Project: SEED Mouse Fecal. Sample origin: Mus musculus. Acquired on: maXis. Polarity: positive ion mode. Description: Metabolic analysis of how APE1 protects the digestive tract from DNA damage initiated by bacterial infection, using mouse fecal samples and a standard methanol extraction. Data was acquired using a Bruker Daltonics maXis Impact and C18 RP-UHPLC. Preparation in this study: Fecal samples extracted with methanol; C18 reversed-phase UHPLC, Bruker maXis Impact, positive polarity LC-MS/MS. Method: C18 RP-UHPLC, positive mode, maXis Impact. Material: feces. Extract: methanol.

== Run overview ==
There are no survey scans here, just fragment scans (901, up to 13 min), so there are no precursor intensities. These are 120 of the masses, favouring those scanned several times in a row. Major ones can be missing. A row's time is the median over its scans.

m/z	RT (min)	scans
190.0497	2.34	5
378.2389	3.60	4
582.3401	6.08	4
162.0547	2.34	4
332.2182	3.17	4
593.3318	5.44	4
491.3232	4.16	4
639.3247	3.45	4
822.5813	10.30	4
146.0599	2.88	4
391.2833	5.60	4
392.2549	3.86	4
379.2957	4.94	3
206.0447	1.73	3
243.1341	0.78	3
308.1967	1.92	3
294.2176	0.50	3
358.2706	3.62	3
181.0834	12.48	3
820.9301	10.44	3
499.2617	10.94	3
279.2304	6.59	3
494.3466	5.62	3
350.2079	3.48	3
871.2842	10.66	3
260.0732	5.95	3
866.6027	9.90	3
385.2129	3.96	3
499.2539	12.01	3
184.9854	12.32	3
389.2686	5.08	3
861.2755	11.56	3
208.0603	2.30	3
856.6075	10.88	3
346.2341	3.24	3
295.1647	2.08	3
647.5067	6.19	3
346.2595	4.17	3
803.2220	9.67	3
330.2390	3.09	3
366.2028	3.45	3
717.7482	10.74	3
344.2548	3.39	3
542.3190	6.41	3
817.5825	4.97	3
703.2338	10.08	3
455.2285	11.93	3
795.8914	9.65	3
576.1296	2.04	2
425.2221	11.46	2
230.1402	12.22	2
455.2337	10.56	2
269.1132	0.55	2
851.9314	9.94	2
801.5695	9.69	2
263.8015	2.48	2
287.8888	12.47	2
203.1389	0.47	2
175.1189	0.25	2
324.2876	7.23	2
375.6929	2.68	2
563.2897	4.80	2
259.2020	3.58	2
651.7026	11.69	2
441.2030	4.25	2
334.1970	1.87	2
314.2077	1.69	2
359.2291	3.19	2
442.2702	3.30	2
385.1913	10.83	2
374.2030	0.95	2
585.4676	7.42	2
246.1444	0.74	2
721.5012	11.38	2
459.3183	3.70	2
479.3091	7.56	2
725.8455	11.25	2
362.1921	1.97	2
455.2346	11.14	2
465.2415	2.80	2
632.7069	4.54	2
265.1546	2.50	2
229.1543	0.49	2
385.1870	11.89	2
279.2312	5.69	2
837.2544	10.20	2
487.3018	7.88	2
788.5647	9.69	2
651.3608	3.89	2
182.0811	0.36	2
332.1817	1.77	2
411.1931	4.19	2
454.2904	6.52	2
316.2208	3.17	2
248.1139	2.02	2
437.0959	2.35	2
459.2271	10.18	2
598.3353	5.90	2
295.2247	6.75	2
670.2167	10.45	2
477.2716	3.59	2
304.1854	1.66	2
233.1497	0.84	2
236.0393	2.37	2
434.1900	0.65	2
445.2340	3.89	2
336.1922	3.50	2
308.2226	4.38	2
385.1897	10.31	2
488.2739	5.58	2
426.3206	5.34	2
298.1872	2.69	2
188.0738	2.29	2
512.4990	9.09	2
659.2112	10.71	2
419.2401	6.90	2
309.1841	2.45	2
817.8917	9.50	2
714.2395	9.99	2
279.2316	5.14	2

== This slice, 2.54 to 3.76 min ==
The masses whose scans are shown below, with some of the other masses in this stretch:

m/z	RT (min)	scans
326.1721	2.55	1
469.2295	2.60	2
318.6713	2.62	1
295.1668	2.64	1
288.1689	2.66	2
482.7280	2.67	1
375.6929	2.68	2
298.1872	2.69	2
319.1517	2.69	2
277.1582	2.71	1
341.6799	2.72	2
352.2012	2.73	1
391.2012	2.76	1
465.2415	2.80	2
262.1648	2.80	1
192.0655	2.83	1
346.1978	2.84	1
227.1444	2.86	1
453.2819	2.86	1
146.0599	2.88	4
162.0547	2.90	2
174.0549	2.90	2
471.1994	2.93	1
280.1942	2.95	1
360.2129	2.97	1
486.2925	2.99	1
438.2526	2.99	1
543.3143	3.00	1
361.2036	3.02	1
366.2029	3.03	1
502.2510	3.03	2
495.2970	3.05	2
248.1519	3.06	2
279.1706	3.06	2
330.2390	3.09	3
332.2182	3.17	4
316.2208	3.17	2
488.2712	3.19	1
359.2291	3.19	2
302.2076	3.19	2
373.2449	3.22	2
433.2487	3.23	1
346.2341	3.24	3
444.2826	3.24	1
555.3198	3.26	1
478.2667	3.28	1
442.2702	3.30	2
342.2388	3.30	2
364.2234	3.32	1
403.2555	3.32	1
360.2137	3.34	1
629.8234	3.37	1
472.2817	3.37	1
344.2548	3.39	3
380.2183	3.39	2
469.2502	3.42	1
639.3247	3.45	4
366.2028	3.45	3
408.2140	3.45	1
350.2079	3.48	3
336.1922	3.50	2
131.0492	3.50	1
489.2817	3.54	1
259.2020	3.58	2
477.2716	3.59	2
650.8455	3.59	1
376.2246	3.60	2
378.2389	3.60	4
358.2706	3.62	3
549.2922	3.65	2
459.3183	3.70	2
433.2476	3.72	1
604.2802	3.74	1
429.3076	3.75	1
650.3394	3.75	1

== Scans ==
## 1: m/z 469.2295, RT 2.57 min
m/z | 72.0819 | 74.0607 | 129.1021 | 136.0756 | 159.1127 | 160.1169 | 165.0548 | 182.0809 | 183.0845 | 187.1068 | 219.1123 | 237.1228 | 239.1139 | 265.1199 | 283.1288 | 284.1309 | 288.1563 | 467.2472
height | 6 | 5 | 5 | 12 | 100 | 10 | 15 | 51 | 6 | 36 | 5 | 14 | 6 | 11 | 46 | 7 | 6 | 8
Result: C21H33N4O8+; most likely C21H32N4O8 as [M+H]+. No structure assigned. Likely class: Polypeptides.
Structure candidates for C21H32N4O8 [M+H]+, most likely first:
- 19% CC(C)C(NC(=O)C(N)CO)C(=O)NC(C(=O)NC(Cc1ccc(O)cc1)C(=O)O)C(C)O (in silico)
- 81% other
Peaks:
- 237.1228 C12H17N2O3+
- 219.1123 C12H15N2O2+
- 187.1068 C8H15N2O3+
- 182.0809 C9H12NO3+
- 165.0548 C9H9O3+
- 159.1127 C7H15N2O2+
- 136.0756 C8H10NO+
- 129.1021 C6H13N2O+
- 74.0607 C3H8NO+
- 72.0819 C4H10N+

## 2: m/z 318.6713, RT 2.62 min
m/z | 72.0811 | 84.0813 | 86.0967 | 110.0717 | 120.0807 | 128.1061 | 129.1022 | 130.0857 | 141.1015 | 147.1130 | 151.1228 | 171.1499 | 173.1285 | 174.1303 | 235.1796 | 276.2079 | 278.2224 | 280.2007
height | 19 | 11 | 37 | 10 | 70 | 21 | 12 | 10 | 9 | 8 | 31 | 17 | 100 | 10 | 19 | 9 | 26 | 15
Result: Low-mass fragments fit 86.0967 C5H12N+, 84.0813 C5H10N+, 72.0811 C4H10N+. Commonly read as 86.0967 (leucine or isoleucine immonium), though other structures fit. No confident formula. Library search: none.

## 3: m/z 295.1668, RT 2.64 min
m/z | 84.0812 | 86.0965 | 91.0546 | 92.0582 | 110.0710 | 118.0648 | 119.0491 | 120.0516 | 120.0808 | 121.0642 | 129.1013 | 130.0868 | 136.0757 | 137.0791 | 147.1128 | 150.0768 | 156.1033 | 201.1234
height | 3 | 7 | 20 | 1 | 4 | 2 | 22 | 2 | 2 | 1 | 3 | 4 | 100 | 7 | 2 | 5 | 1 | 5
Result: [M+H]+ of H-Tyr-Leu-OH (C15H22N2O4); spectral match. CC(C)CC(NC(=O)C(N)Cc1ccc(O)cc1)C(=O)O The isomer H-Tyr-Ile-OH (CCC(C)C(NC(=O)C(N)Cc1ccc(O)cc1)C(=O)O) fits about as well.
Peaks:
- 150.0768 C5H12NO4+
- 136.0757 C8H10NO+
- 130.0868 C6H12NO2+
- 121.0642 C8H9O+
- 119.0491 C8H7O+
- 91.0546 C7H7+
- 86.0965 C5H12N+

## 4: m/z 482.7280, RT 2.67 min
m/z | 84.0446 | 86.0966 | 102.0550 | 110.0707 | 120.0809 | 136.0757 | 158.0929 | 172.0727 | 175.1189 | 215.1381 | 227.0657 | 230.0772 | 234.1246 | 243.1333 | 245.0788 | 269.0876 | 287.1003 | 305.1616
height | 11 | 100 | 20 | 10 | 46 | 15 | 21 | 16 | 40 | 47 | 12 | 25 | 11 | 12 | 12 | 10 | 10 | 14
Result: Low-mass fragments fit 102.0550 C4H8NO2+, 86.0966 C5H12N+, 84.0446 C4H6NO+. Commonly read as 86.0966 (leucine or isoleucine immonium), though other structures fit. No confident formula. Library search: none.

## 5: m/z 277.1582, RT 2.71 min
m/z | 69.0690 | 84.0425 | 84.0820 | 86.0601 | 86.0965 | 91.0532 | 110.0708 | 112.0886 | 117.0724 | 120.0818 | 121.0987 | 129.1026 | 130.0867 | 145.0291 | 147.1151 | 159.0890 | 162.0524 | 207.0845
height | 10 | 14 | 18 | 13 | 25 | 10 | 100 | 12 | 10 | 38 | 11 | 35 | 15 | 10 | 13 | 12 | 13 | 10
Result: Elutes with scan 3, and the two masses fit one molecule, C15H22N2O4, as [M+H]+ there and [M+H-H2O]+ here. From this scan alone: C12H25N2O3S+; most likely C12H24N2O3S as [M+H]+. No structure assigned. Likely class: Carboxylic acids and derivatives. This scan alone may not settle the call.
Structure candidates for C12H24N2O3S [M+H]+, most likely first:
- 12% CCC(C)C(NC(=O)C(CCSC)NC)C(=O)O (in silico)
- 3% CNC(CCSC)C(=O)NC(CC(C)C)C(=O)O (in silico)
- 85% other
Peaks:
- 147.1151 C11H15+
- 130.0867 C6H12NO2+
- 129.1026 C6H13N2O+
- 120.0818 C8H10N+
- 117.0724 C6H13S+
- 91.0532 C7H7+
- 86.0965 C5H12N+
- 86.0601 C4H8NO+
- 84.0820 C5H10N+
- 84.0425 C4H6NO+
- 69.0690 C5H9+

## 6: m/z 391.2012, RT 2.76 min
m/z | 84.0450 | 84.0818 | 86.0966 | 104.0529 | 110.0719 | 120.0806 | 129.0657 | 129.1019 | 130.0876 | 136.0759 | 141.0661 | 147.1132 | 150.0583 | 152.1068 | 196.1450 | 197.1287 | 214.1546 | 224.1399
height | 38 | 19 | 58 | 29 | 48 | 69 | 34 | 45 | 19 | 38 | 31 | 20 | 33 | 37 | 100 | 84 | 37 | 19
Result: [M+H]+ of C16H30N4O5S; a weak lead is Gln-Leu-Met, CSCCC(NC(=O)C(CC(C)C)NC(=O)C(N)CCC(N)=O)C(=O)O or something close to it.
Structure candidates for C16H30N4O5S [M+H]+, most likely first:
- 17% Gln-Leu-Met, CSCCC(NC(=O)C(CC(C)C)NC(=O)C(N)CCC(N)=O)C(=O)O
- 14% Gln-Ile-Met, CCC(C)C(NC(=O)C(N)CCC(N)=O)C(=O)NC(CCSC)C(=O)O
- 69% other
Peaks:
- 214.1546 C10H20N3O2+
- 197.1287 C10H17N2O2+
- 196.1450 C10H18N3O+
- 152.1068 C9H14NO+
- 150.0583 C5H12NO2S+
- 147.1132 C6H15N2O2+
- 141.0661 C6H9N2O2+
- 136.0759 C8H10NO+
- 130.0876 C6H12NO2+
- 129.1019 C6H13N2O+
- 129.0657 C5H9N2O2+
- 120.0806 C8H10N+
- 110.0719 C5H8N3+
- 104.0529 C4H10NS+
- 86.0966 C5H12N+
- 84.0818 C5H10N+
- 84.0450 C4H6NO+

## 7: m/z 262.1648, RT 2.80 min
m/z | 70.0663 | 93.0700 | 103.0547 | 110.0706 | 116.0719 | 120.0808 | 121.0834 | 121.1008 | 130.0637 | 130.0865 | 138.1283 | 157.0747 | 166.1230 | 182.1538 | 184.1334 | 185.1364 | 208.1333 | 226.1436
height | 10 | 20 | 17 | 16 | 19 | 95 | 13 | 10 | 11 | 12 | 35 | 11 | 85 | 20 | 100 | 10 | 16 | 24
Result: C12H24NO5+; most likely C12H23NO5 as [M+H]+. No structure assigned.
Peaks:
- 226.1436 C12H20NO3+ loss of 2 H2O
- 208.1333 C12H18NO2+ loss of 3 H2O
- 184.1334 C10H18NO2+ loss of C2H6O3
- 182.1538 C11H20NO+ loss of CH4O4
- 166.1230 C10H16NO+
- 138.1283 C9H16N+
- 130.0865 C6H12NO2+
- 130.0637 C9H8N+
- 121.1008 C9H13+
- 120.0808 C8H10N+
- 116.0719 C5H10NO2+
- 103.0547 C8H7+
- 93.0700 C7H9+
- 70.0663 C4H8N+

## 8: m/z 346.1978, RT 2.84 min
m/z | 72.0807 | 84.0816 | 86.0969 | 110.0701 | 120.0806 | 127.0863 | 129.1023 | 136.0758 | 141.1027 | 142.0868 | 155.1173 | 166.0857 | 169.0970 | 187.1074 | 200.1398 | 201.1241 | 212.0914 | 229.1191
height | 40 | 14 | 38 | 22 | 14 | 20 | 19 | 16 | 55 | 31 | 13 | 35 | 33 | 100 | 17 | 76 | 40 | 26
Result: C15H28N3O6+; most likely C15H27N3O6 as [M+H]+. No structure assigned.
Peaks:
- 229.1191 C10H17N2O4+
- 212.0914 C10H14NO4+
- 201.1241 C9H17N2O3+
- 200.1398 C9H18N3O2+
- 187.1074 C8H15N2O3+
- 169.0970 C8H13N2O2+
- 166.0857 C9H12NO2+
- 155.1173 C8H15N2O+
- 142.0868 C7H12NO2+
- 141.1027 C7H13N2O+
- 136.0758 C8H10NO+
- 129.1023 C6H13N2O+
- 127.0863 C6H11N2O+
- 120.0806 C8H10N+
- 110.0701 C5H8N3+
- 86.0969 C5H12N+
- 84.0816 C5H10N+
- 72.0807 C4H10N+

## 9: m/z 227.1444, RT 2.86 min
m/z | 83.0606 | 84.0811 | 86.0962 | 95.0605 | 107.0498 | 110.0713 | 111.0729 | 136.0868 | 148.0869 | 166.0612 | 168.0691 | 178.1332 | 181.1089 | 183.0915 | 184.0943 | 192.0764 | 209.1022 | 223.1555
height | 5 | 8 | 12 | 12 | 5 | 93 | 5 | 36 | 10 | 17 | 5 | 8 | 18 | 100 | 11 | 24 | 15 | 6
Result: No confident formula. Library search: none.

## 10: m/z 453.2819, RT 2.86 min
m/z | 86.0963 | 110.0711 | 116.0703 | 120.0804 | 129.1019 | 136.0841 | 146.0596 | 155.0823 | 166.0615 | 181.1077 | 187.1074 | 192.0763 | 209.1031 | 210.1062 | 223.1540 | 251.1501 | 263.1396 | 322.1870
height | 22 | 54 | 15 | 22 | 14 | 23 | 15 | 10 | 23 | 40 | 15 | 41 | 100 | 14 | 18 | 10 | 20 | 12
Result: Low-mass fragments fit 116.0703 C5H10NO2+, 86.0963 C5H12N+. Commonly read as 86.0963 (leucine or isoleucine immonium), though other structures fit. No confident formula. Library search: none.

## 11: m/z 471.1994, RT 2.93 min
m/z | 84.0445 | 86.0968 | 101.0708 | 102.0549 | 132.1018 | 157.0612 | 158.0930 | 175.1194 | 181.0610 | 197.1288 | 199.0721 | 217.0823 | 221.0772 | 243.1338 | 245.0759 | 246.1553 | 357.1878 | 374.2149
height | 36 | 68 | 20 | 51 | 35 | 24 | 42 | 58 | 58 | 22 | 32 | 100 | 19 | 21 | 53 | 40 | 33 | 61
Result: Low-mass fragments fit 102.0549 C4H8NO2+, 101.0708 C4H9N2O+, 86.0968 C5H12N+. Commonly read as 86.0968 (leucine or isoleucine immonium), though other structures fit. No confident formula. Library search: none.

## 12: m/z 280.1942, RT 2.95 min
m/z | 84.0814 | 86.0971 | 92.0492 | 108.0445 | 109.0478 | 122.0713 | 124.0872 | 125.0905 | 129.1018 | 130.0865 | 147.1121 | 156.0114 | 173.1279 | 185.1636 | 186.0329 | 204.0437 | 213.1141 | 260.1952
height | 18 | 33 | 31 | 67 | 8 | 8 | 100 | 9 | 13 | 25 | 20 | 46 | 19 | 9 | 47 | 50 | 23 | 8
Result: Low-mass fragments fit 86.0971 C5H12N+, 84.0814 C5H10N+. Commonly read as 86.0971 (leucine or isoleucine immonium), 84.0814 (lysine or pipecolate immonium), though other structures fit. No confident formula. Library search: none.

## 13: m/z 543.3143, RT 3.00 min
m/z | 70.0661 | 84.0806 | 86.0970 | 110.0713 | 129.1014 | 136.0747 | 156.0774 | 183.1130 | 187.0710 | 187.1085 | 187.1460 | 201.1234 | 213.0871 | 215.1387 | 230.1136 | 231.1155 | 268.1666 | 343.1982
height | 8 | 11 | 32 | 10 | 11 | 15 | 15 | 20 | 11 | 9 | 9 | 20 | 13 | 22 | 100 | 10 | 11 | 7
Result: C24H43N6O8+; most likely C24H42N6O8 as [M+H]+. No structure assigned.
Peaks:
- 343.1982 C15H27N4O5+
- 230.1136 C9H16N3O4+
- 215.1387 C10H19N2O3+
- 201.1234 C9H17N2O3+
- 187.1460 C14H19+
- 187.1085 C8H15N2O3+
- 183.1130 C9H15N2O2+
- 156.0774 C6H10N3O2+
- 136.0747 C8H10NO+
- 129.1014 C6H13N2O+
- 110.0713 C5H8N3+
- 86.0970 C5H12N+
- 84.0806 C5H10N+
- 70.0661 C4H8N+

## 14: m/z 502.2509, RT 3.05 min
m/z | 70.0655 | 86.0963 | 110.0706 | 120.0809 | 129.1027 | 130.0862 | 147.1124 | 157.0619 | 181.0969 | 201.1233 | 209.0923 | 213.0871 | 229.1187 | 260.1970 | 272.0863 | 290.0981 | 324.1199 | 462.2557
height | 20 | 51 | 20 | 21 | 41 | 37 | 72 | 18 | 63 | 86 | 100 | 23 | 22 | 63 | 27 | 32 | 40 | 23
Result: Low-mass fragments fit 86.0963 C5H12N+, 70.0655 C4H8N+. Commonly read as 86.0963 (leucine or isoleucine immonium), 70.0655 (proline immonium), though other structures fit. No confident formula. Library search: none.

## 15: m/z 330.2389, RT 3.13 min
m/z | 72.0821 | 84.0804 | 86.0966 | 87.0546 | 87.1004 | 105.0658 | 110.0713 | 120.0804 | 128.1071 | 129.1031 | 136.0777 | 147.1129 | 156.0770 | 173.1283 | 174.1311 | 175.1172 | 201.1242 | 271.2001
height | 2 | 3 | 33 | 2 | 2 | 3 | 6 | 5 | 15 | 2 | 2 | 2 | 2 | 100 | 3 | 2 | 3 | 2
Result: C16H32N3O4+; most likely C16H31N3O4 as [M+H]+. No structure assigned.
Peaks:
- 173.1283 C8H17N2O2+
- 128.1071 C7H14NO+
- 120.0804 C8H10N+
- 110.0713 C5H8N3+
- 86.0966 C5H12N+

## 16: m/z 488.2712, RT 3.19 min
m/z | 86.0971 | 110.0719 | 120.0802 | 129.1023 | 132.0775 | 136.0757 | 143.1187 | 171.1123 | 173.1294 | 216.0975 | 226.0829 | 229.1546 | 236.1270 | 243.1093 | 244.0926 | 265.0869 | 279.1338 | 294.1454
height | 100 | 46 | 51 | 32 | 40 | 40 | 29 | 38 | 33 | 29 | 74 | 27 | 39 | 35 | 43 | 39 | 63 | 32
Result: Tentative composition C26H38N3O6+. This scan alone may not settle the call.
Peaks:
- 265.0869 C17H13O3+
- 244.0926 C9H14N3O5+
- 236.1270 C13H18NO3+
- 229.1546 C11H21N2O3+
- 216.0975 C8H14N3O4+
- 173.1294 C8H17N2O2+
- 171.1123 C8H15N2O2+
- 143.1187 C7H15N2O+
- 136.0757 C8H10NO+
- 129.1023 C6H13N2O+
- 120.0802 C8H10N+
- 110.0719 C5H8N3+
- 86.0971 C5H12N+

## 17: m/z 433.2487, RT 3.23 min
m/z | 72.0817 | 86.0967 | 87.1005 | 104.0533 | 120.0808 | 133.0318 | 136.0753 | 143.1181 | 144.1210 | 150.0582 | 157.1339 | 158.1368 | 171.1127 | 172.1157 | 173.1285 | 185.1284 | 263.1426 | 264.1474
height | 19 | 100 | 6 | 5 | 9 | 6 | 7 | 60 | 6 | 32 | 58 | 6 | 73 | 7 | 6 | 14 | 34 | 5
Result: C19H37N4O5S+; most likely C19H36N4O5S as [M+H]+. No structure assigned. Likely class: Polypeptides.
Peaks:
- 185.1284 C9H17N2O2+
- 173.1285 C8H17N2O2+
- 171.1127 C8H15N2O2+
- 157.1339 C8H17N2O+
- 150.0582 C5H12NO2S+
- 143.1181 C7H15N2O+
- 136.0753 C8H10NO+
- 133.0318 C5H9O2S+
- 120.0808 C8H10N+
- 104.0533 C4H10NS+
- 86.0967 C5H12N+
- 72.0817 C4H10N+

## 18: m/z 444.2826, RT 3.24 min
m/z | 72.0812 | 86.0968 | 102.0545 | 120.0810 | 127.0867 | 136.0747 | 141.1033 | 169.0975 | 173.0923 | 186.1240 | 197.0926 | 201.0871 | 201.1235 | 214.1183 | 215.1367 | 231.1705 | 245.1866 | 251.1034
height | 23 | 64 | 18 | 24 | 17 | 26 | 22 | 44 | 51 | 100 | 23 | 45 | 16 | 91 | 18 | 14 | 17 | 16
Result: C20H38N5O6+; most likely C20H37N5O6 as [M+H]+. No structure assigned.
Peaks:
- 231.1705 C11H23N2O3+
- 214.1183 C9H16N3O3+
- 201.1235 C9H17N2O3+
- 201.0871 C8H13N2O4+
- 197.0926 C9H13N2O3+
- 186.1240 C8H16N3O2+
- 173.0923 C7H13N2O3+
- 169.0975 C8H13N2O2+
- 141.1033 C7H13N2O+
- 136.0747 C8H10NO+
- 127.0867 C6H11N2O+
- 120.0810 C8H10N+
- 102.0545 C4H8NO2+
- 86.0968 C5H12N+
- 72.0812 C4H10N+

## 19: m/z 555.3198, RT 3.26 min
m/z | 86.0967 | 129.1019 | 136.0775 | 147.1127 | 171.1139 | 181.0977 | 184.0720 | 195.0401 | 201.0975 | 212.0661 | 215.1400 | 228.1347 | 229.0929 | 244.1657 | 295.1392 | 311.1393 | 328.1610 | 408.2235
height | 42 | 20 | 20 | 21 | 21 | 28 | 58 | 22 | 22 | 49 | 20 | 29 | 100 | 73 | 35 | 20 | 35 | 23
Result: Low-mass fragments fit 86.0967 C5H12N+. No confident formula. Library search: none.

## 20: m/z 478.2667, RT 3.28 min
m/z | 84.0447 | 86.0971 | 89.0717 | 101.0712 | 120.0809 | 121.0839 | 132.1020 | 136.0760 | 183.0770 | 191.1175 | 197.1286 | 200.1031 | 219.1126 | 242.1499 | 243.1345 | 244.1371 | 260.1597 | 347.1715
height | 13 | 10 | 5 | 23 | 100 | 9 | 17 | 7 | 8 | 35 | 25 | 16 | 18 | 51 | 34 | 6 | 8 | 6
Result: C23H36N5O6+; most likely C23H35N5O6 as [M+H]+. No structure assigned.
Structure candidates for C23H35N5O6 [M+H]+, most likely first:
- 13% CC(C)CC(NC(=O)C(CCC(N)=O)NC(=O)C(C)NC(=O)C(N)Cc1ccccc1)C(=O)O (in silico)
- 87% other
Peaks:
- 260.1597 C11H22N3O4+
- 242.1499 C11H20N3O3+
- 219.1126 C12H15N2O2+
- 200.1031 C8H14N3O3+
- 197.1286 C10H17N2O2+
- 191.1175 C11H15N2O+
- 183.0770 C8H11N2O3+
- 136.0760 C8H10NO+
- 132.1020 C6H14NO2+
- 120.0809 C8H10N+
- 101.0712 C4H9N2O+
- 89.0717 C3H9N2O+
- 86.0971 C5H12N+
- 84.0447 C4H6NO+

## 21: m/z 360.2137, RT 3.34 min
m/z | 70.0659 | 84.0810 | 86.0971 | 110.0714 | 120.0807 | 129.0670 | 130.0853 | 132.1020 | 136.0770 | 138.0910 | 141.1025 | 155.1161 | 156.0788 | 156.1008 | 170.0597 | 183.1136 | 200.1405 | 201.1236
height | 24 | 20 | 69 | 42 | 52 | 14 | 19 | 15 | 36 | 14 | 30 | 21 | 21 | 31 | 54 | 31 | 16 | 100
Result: C16H30N3O6+; most likely C16H29N3O6 as [M+H]+. No structure assigned.
Peaks:
- 201.1236 C9H17N2O3+
- 183.1136 C9H15N2O2+
- 170.0597 C11H8NO+
- 156.1008 C8H14NO2+
- 156.0788 C11H10N+
- 155.1161 C8H15N2O+
- 141.1025 C7H13N2O+
- 138.0910 C8H12NO+
- 136.0770 C8H10NO+
- 132.1020 C6H14NO2+
- 130.0853 C6H12NO2+
- 129.0670 C5H9N2O2+
- 120.0807 C8H10N+
- 110.0714 C5H8N3+
- 86.0971 C5H12N+
- 84.0810 C5H10N+
- 70.0659 C4H8N+

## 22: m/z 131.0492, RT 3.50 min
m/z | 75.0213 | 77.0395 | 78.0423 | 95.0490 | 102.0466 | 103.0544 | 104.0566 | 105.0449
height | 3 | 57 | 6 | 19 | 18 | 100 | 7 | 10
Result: Ion formula C9H7O+; adduct and structure open.
Peaks:
- 103.0544 C8H7+ loss of CO
- 77.0395 C6H5+ loss of C3H2O

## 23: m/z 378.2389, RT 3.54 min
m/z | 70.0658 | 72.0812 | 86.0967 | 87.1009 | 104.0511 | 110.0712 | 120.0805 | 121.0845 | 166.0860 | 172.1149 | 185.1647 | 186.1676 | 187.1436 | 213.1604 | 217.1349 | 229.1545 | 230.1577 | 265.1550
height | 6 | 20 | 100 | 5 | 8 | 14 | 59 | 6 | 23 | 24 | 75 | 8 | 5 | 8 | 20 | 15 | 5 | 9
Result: C20H32N3O4+; most likely C20H31N3O4 as [M+H]+. No structure assigned. Likely class: Polypeptides.
Structure candidates for C20H31N3O4 [M+H]+, most likely first:
- 19% Val-Leu-Phe, CC(C)CC(NC(=O)C(N)C(C)C)C(=O)NC(Cc1ccccc1)C(=O)O
- 8% Val-Ile-Phe, CCC(C)C(NC(=O)C(N)C(C)C)C(=O)NC(Cc1ccccc1)C(=O)O
- 73% other
Peaks:
- 229.1545 C11H21N2O3+
- 217.1349 C13H17N2O+
- 213.1604 C11H21N2O2+
- 187.1436 C9H19N2O2+
- 185.1647 C10H21N2O+
- 166.0860 C9H12NO2+
- 120.0805 C8H10N+
- 110.0712 C5H8N3+
- 86.0967 C5H12N+
- 72.0812 C4H10N+
- 70.0658 C4H8N+

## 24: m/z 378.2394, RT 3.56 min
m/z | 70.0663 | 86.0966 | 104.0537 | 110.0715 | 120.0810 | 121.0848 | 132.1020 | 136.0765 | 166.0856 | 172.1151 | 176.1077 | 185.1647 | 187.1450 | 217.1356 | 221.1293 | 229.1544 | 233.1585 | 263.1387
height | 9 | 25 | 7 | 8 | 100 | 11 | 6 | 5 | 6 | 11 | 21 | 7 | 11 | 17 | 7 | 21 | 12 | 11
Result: [M+H]+ of C20H31N3O4; a weak lead is Ile-Phe-Val, CCC(C)C(N)C(=O)NC(Cc1ccccc1)C(=O)NC(C(=O)O)C(C)C or something close to it.
Peaks:
- 263.1387 C14H19N2O3+
- 229.1544 C11H21N2O3+
- 187.1450 C9H19N2O2+
- 185.1647 C10H21N2O+
- 176.1077 C11H14NO+
- 166.0856 C9H12NO2+
- 136.0765 C8H10NO+
- 132.1020 C6H14NO2+
- 120.0810 C8H10N+
- 110.0715 C5H8N3+
- 86.0966 C5H12N+
- 70.0663 C4H8N+

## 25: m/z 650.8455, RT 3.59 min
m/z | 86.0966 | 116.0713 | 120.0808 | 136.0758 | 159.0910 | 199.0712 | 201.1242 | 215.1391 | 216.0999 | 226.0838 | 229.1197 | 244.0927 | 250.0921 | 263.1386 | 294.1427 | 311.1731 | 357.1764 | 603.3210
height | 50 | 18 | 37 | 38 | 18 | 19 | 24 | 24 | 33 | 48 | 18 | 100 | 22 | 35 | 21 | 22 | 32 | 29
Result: Low-mass fragments fit 116.0713 C5H10NO2+, 86.0966 C5H12N+. Commonly read as 86.0966 (leucine or isoleucine immonium), though other structures fit. No confident formula. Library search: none.

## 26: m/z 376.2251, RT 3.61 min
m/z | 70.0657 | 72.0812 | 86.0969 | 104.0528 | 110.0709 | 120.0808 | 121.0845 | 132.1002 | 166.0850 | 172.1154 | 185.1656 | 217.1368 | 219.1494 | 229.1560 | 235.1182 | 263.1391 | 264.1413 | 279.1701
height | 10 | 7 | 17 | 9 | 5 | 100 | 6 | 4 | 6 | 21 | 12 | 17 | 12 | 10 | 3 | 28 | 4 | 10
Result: [M+H]+ of C17H33N3O4S; a weak lead is Met-Leu-Leu, CSCCC(N)C(=O)NC(CC(C)C)C(=O)NC(CC(C)C)C(=O)O or something close to it. This scan alone may not settle the call.
Peaks:
- 263.1391 C11H23N2O3S+
- 219.1494 C10H23N2OS+
- 217.1368 C10H21N2OS+
- 185.1656 C10H21N2O+
- 172.1154 C9H18NS+
- 166.0850 C9H12NO2+
- 132.1002 C6H14NO2+
- 120.0808 C8H10N+
- 110.0709 C5H8N3+
- 104.0528 C4H10NS+
- 86.0969 C5H12N+
- 72.0812 C4H10N+
- 70.0657 C4H8N+

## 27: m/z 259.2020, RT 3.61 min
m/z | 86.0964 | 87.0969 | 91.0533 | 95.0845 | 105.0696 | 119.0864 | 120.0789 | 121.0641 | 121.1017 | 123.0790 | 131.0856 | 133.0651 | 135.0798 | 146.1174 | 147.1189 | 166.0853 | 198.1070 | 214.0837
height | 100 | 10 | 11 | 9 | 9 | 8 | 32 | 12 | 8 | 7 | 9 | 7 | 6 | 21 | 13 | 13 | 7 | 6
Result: C13H27N2O3+; most likely C13H26N2O3 as [M+H]+. No structure assigned. This scan alone may not settle the call.
Peaks:
- 146.1174 C7H16NO2+
- 135.0798 C9H11O+
- 133.0651 C9H9O+
- 131.0856 C10H11+
- 123.0790 C8H11O+
- 121.1017 C9H13+
- 121.0641 C8H9O+
- 120.0789 C8H10N+
- 119.0864 C9H11+
- 105.0696 C8H9+
- 95.0845 C7H11+
- 91.0533 C7H7+
- 86.0964 C5H12N+

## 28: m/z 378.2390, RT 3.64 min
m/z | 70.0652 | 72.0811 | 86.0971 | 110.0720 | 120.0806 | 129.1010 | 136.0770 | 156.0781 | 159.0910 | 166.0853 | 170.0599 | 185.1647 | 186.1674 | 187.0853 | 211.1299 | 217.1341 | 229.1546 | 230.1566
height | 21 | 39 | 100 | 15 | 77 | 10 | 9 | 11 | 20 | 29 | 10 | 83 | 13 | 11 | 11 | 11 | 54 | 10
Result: C20H32N3O4+; most likely C20H31N3O4 as [M+H]+. No structure assigned.
Peaks:
- 229.1546 C11H21N2O3+
- 217.1341 C13H17N2O+
- 187.0853 C11H11N2O+
- 185.1647 C10H21N2O+
- 170.0599 C11H8NO+
- 166.0853 C9H12NO2+
- 159.0910 C10H11N2+
- 136.0770 C8H10NO+
- 129.1010 C6H13N2O+
- 120.0806 C8H10N+
- 110.0720 C5H8N3+
- 86.0971 C5H12N+
- 72.0811 C4H10N+
- 70.0652 C4H8N+

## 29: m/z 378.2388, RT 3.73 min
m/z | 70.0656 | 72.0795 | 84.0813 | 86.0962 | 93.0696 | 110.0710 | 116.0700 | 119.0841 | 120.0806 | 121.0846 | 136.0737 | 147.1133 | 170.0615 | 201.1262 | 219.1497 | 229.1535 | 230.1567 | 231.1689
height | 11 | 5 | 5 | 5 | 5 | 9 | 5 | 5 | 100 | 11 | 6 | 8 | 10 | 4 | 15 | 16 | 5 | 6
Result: C20H32N3O4+; most likely C20H31N3O4 as [M+H]+. No structure assigned.
Peaks:
- 231.1689 C11H23N2O3+
- 229.1535 C11H21N2O3+
- 219.1497 C13H19N2O+
- 201.1262 C14H17O+
- 170.0615 C11H8NO+
- 147.1133 C6H15N2O2+
- 136.0737 C8H10NO+
- 120.0806 C8H10N+
- 119.0841 C9H11+
- 116.0700 C5H10NO2+
- 110.0710 C5H8N3+
- 93.0696 C7H9+
- 86.0962 C5H12N+
- 84.0813 C5H10N+
- 72.0795 C4H10N+
- 70.0656 C4H8N+

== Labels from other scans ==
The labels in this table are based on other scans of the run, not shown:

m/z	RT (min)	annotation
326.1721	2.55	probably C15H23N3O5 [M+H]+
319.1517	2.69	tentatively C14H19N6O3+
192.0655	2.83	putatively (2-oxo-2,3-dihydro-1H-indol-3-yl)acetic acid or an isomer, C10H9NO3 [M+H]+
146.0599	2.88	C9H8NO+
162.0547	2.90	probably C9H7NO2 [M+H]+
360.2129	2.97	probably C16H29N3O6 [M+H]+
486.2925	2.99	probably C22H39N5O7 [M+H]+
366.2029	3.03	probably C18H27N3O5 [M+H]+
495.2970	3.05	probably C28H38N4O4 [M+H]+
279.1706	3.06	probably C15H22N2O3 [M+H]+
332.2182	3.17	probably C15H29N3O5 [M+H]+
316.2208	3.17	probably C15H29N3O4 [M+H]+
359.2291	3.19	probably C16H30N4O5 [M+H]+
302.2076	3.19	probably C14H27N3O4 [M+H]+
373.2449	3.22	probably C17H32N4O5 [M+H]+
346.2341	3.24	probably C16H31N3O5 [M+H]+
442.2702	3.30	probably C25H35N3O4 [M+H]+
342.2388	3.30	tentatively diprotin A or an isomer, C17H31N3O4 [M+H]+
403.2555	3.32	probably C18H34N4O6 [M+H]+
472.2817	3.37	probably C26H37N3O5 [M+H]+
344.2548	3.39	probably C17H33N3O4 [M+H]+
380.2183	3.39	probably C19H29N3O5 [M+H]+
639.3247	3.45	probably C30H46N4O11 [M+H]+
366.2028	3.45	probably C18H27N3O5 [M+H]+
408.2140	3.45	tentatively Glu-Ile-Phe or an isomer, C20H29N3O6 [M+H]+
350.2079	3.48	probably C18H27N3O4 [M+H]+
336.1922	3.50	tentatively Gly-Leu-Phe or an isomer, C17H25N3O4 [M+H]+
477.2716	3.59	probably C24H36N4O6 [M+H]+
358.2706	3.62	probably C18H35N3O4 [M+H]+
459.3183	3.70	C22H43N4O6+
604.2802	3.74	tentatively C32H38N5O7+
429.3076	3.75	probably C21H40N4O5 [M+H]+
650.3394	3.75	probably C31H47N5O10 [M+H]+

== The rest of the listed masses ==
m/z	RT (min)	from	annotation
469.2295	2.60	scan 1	probably C21H32N4O8 [M+H]+
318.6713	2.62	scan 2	no label
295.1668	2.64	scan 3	putatively H-Tyr-Leu-OH or an isomer, C15H22N2O4 [M+H]+
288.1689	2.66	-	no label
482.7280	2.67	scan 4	no label
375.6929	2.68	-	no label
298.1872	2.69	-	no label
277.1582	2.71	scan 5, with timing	probably C12H24N2O3S [M+H]+, though it may just be [M+H-H2O]+ of the molecule that gives 295.1668 (putatively H-Tyr-Leu-OH or an isomer)
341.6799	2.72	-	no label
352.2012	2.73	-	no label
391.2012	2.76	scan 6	tentatively Gln-Leu-Met or an isomer, C16H30N4O5S [M+H]+
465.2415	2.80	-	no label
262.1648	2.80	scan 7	probably C12H23NO5 [M+H]+
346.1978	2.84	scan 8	probably C15H27N3O6 [M+H]+
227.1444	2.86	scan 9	no label
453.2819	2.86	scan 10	no label
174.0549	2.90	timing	probably [M+H-H2O]+ of the molecule that gives 192.0655 (putatively (2-oxo-2,3-dihydro-1H-indol-3-yl)acetic acid or an isomer)
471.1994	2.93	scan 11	no label
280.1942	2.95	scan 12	no label
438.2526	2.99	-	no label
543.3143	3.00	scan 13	probably C24H42N6O8 [M+H]+
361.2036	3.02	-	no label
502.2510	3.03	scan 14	no label
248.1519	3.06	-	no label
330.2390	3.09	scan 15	probably C16H31N3O4 [M+H]+
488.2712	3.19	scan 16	tentatively C26H38N3O6+
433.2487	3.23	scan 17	probably C19H36N4O5S [M+H]+
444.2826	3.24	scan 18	probably C20H37N5O6 [M+H]+
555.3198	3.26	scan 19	no label
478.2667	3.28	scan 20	probably C23H35N5O6 [M+H]+
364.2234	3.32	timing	probably [M+Na]+ of the molecule that gives 342.2388 (tentatively diprotin A or an isomer)
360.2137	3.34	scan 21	probably C16H29N3O6 [M+H]+
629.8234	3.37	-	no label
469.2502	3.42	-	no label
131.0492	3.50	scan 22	C9H7O+
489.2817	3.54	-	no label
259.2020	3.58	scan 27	probably C13H26N2O3 [M+H]+
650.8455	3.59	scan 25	no label
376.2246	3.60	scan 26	tentatively Met-Leu-Leu or an isomer, C17H33N3O4S [M+H]+
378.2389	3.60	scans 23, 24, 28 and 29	tentatively Ile-Phe-Val or an isomer, C20H31N3O4 [M+H]+
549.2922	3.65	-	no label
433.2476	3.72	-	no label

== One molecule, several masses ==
- At 2.83 min, 2 masses probably come from one molecule, putatively (2-oxo-2,3-dihydro-1H-indol-3-yl)acetic acid or an isomer (C10H9NO3): 192.0655 [M+H]+ and 174.0549 [M+H-H2O]+.
- At 3.30 min, 2 masses probably come from one molecule, tentatively diprotin A or an isomer (C17H31N3O4): 342.2388 [M+H]+ and 364.2234 [M+Na]+.